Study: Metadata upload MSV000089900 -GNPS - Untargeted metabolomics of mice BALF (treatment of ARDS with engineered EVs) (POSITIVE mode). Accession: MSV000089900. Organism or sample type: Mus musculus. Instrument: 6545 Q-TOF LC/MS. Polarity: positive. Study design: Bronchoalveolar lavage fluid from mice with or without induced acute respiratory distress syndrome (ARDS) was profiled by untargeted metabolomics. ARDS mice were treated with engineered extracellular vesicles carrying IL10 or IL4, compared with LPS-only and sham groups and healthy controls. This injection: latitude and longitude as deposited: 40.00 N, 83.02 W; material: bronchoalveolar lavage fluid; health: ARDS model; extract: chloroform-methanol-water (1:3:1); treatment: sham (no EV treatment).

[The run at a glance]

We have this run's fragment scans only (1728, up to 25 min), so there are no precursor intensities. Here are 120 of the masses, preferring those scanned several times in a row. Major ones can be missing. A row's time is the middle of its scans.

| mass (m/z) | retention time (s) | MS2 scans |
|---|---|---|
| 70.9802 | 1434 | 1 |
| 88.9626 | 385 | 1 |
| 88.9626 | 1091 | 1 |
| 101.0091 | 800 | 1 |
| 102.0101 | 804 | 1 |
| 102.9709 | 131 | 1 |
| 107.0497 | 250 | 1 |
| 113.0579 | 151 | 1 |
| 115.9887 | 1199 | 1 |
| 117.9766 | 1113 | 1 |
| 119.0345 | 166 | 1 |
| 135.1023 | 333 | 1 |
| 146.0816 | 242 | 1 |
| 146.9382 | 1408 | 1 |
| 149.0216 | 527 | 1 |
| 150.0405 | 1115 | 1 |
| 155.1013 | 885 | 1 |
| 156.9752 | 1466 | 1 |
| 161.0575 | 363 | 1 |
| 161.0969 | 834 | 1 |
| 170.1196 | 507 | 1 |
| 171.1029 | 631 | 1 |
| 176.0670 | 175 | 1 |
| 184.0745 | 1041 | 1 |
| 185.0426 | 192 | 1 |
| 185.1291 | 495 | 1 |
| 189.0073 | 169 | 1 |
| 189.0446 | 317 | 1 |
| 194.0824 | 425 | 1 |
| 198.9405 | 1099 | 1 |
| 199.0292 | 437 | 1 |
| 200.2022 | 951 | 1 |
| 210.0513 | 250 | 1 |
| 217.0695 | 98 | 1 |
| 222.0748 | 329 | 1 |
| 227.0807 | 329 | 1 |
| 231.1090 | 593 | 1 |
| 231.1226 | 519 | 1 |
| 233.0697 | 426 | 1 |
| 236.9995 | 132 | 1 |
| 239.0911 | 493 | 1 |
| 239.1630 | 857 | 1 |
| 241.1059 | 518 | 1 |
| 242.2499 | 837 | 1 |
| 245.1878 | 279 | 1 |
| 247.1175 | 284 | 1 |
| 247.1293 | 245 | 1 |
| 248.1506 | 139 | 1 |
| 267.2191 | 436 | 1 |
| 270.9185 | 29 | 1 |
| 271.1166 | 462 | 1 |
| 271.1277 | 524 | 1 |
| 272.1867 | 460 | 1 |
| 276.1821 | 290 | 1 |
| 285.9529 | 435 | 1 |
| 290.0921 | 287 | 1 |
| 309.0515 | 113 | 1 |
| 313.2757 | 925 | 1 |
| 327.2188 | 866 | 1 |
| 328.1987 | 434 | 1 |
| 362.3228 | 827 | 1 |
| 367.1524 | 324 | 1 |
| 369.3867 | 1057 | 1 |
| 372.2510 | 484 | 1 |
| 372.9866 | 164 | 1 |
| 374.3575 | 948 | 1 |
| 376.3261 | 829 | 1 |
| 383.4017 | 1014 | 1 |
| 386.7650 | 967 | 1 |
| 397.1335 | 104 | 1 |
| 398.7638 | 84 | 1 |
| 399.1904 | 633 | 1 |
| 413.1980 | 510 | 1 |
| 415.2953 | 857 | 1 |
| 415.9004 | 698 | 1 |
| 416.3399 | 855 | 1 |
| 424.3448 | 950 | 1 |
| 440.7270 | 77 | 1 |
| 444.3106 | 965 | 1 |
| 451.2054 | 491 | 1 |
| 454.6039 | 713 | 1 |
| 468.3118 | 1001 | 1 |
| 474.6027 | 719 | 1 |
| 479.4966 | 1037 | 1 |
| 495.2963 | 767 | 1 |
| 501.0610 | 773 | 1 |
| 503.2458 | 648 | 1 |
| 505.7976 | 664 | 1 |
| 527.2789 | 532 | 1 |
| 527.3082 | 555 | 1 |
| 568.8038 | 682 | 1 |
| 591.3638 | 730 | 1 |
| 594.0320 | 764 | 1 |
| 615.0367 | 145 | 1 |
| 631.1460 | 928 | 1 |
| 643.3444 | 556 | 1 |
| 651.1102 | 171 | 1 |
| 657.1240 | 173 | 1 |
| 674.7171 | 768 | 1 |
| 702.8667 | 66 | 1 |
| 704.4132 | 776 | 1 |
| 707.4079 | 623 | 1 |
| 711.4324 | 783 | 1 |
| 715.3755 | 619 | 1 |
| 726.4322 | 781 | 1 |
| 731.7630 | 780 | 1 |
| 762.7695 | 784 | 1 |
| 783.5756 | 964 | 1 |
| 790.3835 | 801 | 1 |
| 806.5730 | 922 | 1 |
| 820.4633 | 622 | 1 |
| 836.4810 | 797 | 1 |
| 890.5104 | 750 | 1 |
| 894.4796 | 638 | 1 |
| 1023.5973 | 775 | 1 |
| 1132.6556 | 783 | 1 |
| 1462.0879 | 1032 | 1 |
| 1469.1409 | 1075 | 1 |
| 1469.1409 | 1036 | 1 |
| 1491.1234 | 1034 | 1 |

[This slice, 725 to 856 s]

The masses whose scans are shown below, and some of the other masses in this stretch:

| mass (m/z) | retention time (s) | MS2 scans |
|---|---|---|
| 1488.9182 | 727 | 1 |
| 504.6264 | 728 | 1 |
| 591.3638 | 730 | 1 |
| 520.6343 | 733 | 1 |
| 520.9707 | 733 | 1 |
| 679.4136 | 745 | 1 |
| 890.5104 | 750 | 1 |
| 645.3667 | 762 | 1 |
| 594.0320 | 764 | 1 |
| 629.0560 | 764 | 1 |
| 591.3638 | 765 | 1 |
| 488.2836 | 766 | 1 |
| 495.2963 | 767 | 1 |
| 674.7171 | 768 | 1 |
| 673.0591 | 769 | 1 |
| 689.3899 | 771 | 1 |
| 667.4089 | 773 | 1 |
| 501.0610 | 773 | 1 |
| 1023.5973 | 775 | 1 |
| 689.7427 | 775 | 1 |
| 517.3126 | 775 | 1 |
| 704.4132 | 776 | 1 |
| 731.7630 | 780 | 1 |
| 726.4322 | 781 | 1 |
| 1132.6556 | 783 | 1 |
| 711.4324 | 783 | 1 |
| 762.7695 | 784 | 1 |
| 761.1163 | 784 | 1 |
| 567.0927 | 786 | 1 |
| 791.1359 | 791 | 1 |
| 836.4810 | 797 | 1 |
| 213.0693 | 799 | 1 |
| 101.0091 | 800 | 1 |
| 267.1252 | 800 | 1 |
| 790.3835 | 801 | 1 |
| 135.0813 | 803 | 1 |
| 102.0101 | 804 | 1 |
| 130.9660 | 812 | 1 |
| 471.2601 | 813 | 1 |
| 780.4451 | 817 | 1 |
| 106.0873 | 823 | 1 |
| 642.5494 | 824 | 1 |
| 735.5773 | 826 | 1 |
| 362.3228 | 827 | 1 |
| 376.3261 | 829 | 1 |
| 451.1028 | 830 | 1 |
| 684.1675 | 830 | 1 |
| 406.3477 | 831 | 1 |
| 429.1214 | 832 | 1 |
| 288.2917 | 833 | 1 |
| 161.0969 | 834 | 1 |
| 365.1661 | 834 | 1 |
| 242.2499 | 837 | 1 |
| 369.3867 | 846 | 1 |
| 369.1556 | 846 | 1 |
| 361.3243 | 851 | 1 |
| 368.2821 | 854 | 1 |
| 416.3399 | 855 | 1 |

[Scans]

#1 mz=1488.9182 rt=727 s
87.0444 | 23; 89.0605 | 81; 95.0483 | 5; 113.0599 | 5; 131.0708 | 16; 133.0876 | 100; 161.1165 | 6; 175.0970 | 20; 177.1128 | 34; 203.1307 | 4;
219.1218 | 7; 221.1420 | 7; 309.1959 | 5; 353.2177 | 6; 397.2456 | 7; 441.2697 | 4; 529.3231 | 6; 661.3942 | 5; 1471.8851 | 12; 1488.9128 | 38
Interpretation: Losses from the precursor: NH3 to 1471.8851. Formula: undetermined. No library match.

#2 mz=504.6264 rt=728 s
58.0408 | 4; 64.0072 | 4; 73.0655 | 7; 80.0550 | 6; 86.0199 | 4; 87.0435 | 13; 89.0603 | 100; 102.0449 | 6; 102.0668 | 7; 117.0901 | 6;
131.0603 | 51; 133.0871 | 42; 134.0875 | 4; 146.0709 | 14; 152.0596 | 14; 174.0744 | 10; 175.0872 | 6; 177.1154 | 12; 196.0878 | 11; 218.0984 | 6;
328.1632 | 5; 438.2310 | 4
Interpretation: Formula: undetermined. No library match.

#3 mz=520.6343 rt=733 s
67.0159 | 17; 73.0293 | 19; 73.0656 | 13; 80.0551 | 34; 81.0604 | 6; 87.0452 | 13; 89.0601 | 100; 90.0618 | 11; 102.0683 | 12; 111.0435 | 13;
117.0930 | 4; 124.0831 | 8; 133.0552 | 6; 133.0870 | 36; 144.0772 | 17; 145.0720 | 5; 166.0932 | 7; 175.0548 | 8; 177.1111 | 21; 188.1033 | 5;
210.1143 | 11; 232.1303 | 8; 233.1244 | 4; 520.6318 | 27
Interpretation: Formula: undetermined. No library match.

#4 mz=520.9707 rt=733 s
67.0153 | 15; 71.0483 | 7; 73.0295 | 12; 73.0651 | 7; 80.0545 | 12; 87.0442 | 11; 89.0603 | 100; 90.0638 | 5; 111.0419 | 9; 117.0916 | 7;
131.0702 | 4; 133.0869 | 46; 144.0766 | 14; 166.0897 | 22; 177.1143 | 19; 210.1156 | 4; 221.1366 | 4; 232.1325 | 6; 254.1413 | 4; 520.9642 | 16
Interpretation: Formula: undetermined. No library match.

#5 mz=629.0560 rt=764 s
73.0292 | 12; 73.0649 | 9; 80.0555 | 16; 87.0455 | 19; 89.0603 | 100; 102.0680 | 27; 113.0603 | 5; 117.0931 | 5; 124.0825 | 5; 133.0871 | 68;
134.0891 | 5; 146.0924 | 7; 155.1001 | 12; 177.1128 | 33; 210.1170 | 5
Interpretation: Formula: undetermined. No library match.

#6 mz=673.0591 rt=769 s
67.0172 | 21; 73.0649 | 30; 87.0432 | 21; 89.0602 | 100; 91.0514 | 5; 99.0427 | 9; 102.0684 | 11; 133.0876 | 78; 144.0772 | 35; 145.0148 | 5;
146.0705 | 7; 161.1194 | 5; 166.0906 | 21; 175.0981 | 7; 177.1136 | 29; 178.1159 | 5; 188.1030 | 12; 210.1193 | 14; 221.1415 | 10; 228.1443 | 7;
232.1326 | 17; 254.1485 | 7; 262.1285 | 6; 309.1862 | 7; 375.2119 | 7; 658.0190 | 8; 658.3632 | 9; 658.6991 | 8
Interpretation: Formula: undetermined. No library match.

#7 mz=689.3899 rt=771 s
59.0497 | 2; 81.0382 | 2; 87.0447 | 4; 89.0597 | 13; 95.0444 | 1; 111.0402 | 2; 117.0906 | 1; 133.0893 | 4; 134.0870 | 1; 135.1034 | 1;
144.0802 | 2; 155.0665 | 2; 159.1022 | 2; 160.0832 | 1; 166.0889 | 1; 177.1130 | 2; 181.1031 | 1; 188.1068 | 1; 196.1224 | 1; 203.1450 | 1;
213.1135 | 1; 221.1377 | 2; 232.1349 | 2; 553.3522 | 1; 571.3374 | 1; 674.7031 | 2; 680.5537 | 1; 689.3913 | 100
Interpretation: Formula: undetermined. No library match.

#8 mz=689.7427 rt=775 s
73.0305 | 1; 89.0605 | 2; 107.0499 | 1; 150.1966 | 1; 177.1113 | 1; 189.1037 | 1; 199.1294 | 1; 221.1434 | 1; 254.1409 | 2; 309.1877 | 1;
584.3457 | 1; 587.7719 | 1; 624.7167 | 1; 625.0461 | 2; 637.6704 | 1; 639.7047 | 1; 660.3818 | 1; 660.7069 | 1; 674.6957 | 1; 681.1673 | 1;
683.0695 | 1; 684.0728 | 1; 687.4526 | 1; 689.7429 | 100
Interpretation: Formula: undetermined. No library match.

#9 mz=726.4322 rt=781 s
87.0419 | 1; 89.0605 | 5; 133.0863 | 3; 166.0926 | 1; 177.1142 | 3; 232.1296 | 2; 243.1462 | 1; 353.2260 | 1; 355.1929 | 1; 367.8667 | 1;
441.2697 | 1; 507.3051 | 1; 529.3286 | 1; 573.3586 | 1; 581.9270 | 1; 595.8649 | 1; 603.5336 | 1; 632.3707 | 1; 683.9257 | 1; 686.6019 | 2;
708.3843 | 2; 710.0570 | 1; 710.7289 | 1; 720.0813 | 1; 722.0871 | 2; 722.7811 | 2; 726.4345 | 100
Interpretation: Formula: undetermined. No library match.

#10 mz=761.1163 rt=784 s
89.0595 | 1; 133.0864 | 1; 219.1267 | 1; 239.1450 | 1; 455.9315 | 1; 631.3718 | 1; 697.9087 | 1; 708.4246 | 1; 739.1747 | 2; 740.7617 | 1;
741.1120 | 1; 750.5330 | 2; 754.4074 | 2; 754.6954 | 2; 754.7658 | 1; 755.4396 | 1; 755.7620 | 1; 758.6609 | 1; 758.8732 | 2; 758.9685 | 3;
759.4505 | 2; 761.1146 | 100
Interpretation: Formula: undetermined. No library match.

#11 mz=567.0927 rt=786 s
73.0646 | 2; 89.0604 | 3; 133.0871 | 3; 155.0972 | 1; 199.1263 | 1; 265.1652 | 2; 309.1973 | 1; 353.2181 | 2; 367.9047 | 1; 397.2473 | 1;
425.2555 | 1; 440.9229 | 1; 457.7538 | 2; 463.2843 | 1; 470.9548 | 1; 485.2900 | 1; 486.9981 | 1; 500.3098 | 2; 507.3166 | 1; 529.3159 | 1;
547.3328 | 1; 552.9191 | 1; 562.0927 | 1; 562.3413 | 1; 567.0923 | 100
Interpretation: Formula: undetermined. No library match.

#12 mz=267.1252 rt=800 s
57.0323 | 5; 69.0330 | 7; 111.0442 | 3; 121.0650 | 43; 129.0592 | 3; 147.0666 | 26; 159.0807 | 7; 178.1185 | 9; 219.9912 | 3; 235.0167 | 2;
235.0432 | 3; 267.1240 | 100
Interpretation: Losses from the precursor: C6H10O4 to 121.0650. Ion formula C14H19O5+; adduct and structure open. A better scan would help confirm this.
Chance of each structure for C14H20O6 [M+H-H2O]+:
  Cc1ccc(C2OC(CO)C(O)C(C(O)CO)O2)cc1, p=5%
  Cc1ccc(C2OCC(O)C(C(O)C(O)CO)O2)cc1, p=5%
  not listed, p=90%

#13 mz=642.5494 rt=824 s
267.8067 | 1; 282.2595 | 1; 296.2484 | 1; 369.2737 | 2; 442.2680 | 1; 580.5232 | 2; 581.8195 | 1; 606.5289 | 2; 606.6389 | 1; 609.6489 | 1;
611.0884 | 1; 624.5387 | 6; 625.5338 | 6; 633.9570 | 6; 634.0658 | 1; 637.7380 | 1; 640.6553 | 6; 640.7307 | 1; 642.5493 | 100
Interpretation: Losses from the precursor: H2O to 624.5387. Peaks explained: 624.5387 C41H70NO3+, 606.5289 C41H68NO2+. Best ion formula, uncertain: C41H72NO4+.

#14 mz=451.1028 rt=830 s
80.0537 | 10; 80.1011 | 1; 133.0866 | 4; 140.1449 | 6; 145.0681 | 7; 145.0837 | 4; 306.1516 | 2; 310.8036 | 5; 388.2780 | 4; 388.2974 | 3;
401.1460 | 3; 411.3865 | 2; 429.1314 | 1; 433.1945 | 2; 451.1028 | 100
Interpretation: Best ion formula, uncertain: C22H20NaO9+. Another ion of the same compound would help confirm this.

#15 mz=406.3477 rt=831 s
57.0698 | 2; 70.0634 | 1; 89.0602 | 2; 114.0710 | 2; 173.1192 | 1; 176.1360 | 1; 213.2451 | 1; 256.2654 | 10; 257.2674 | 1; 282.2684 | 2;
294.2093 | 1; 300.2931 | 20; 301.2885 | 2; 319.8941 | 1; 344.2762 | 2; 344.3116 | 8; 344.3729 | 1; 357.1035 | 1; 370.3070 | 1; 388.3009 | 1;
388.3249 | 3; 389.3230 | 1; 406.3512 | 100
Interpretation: Formula: undetermined. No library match.

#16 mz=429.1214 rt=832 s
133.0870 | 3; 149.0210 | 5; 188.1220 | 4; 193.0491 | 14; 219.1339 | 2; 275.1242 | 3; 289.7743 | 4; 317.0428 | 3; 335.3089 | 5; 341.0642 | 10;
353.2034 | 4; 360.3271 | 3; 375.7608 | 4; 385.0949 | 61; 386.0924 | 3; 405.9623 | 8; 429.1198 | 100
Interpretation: [M+H]+ of C22H20O9; a weak lead is O=C1OCCOCCOC(=O)c2ccc(cc2)C(=O)OCCOC(=O)c2ccc1cc2 or something close to it. A better scan would help confirm this.
Chance of each structure for C22H20O9 [M+H]+:
  O=C1OCCOCCOC(=O)c2ccc(cc2)C(=O)OCCOC(=O)c2ccc1cc2, p=29%
  O=C1OCCOCCOC(=O)c2cccc(c2)C(=O)OCCOC(=O)c2cccc1c2, p=13%
  O=C1OCCOCCOC(=O)c2ccccc2C(=O)OCCOC(=O)c2ccccc21, p=3%
  not listed, p=55%

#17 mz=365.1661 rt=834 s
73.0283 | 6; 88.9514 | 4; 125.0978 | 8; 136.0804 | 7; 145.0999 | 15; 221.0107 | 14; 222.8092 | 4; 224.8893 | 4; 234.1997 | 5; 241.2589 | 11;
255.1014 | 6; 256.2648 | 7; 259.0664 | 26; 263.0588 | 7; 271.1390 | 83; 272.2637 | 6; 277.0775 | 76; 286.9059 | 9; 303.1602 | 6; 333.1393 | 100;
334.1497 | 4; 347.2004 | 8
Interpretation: Losses from the precursor: CH4O to 333.1393. Formula: undetermined. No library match.

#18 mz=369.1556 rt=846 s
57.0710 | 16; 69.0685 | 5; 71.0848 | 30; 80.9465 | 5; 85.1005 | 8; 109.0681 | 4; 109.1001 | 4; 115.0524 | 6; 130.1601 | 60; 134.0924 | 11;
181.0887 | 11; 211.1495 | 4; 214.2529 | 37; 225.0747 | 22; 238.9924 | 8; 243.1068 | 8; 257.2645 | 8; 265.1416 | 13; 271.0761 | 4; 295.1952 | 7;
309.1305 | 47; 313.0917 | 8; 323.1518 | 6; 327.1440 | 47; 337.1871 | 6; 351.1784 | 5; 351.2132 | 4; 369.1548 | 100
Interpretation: Losses from the precursor: C2H2O to 327.1440, C4H8 to 313.0917. Formula: undetermined. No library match.

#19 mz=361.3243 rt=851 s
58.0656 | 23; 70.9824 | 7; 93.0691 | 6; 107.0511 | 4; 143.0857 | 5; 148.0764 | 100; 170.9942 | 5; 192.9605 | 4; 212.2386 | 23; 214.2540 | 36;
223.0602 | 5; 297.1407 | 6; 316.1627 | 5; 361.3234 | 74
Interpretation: Assigned product ions: 214.2540 C14H32N+, 212.2386 C14H30N+, 148.0764 C9H10NO+. Ion formula C23H41N2O+; adduct and structure open.

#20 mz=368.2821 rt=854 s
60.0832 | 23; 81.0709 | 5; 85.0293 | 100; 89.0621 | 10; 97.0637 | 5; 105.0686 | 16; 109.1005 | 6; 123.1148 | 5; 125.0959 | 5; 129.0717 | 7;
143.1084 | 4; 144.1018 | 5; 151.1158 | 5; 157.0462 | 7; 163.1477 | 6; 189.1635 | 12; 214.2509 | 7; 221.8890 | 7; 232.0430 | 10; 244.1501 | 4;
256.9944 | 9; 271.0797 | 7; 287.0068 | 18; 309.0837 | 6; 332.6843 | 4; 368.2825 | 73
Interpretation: Peaks explained: 189.1635 C14H21+, 85.0293 C4H5O2+. Ion formula C21H38NO4+; adduct and structure open. Class: Fatty Acyls.

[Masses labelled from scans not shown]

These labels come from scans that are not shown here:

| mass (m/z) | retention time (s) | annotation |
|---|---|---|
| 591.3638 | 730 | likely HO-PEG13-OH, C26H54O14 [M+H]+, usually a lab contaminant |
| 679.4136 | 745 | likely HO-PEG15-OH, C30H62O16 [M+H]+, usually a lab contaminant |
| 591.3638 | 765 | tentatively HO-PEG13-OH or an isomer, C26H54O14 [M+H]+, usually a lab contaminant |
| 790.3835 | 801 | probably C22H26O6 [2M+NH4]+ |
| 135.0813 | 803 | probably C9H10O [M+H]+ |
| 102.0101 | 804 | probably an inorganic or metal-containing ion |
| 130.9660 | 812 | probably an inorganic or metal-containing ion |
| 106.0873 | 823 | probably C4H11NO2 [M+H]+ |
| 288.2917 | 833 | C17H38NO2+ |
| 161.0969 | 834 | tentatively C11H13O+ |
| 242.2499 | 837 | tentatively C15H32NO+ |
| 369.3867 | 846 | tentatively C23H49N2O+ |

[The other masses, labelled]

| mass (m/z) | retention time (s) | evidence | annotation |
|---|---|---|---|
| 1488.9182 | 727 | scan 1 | unknown |
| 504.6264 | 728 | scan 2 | unknown |
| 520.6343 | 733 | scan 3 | unknown |
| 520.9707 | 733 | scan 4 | unknown |
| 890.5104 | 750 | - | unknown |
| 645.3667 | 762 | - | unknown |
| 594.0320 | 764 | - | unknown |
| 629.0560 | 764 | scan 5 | unknown |
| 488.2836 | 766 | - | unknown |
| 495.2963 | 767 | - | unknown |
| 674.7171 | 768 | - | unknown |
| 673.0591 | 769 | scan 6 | unknown |
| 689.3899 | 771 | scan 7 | unknown |
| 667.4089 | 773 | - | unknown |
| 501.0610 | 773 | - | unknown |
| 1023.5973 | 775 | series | likely an ethoxylated polymer, one of a series with steps of C2H4O |
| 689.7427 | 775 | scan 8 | unknown |
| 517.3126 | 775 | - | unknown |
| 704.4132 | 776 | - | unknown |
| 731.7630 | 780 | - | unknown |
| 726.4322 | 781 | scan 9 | unknown |
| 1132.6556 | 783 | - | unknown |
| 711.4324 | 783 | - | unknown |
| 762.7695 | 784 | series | likely an ethoxylated polymer, one of a series with steps of C2H4O |
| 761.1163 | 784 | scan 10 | unknown |
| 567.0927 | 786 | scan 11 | unknown |
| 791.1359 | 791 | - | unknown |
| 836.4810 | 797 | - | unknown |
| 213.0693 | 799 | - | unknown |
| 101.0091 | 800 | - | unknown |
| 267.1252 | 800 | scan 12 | probably C14H19O5+ |
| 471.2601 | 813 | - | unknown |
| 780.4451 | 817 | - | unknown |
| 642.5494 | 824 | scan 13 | tentatively C41H72NO4+ |
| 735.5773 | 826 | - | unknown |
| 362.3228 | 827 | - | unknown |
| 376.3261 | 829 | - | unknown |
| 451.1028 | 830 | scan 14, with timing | probably [M+Na]+ of the molecule that gives 429.1214 (C22H20O9), usually a lab contaminant |
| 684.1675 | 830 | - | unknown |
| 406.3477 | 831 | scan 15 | unknown |
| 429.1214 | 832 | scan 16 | tentatively O=C1OCCOCCOC(=O)c2ccc(cc2)C(=O)OCCOC(=O)c2ccc1cc2 or an isomer, C22H20O9 [M+H]+, usually a lab contaminant |
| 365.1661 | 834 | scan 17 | unknown |
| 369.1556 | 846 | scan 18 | unknown |
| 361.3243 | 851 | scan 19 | C23H41N2O+ |
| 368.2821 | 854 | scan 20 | C21H38NO4+ |
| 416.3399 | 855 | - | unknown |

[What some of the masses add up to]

- At 832 s, 2 masses probably come from one molecule, tentatively O=C1OCCOCCOC(=O)c2ccc(cc2)C(=O)OCCOC(=O)c2ccc1cc2 or an isomer (C22H20O9), usually a lab contaminant: 429.1214 [M+H]+ and 451.1028 [M+Na]+.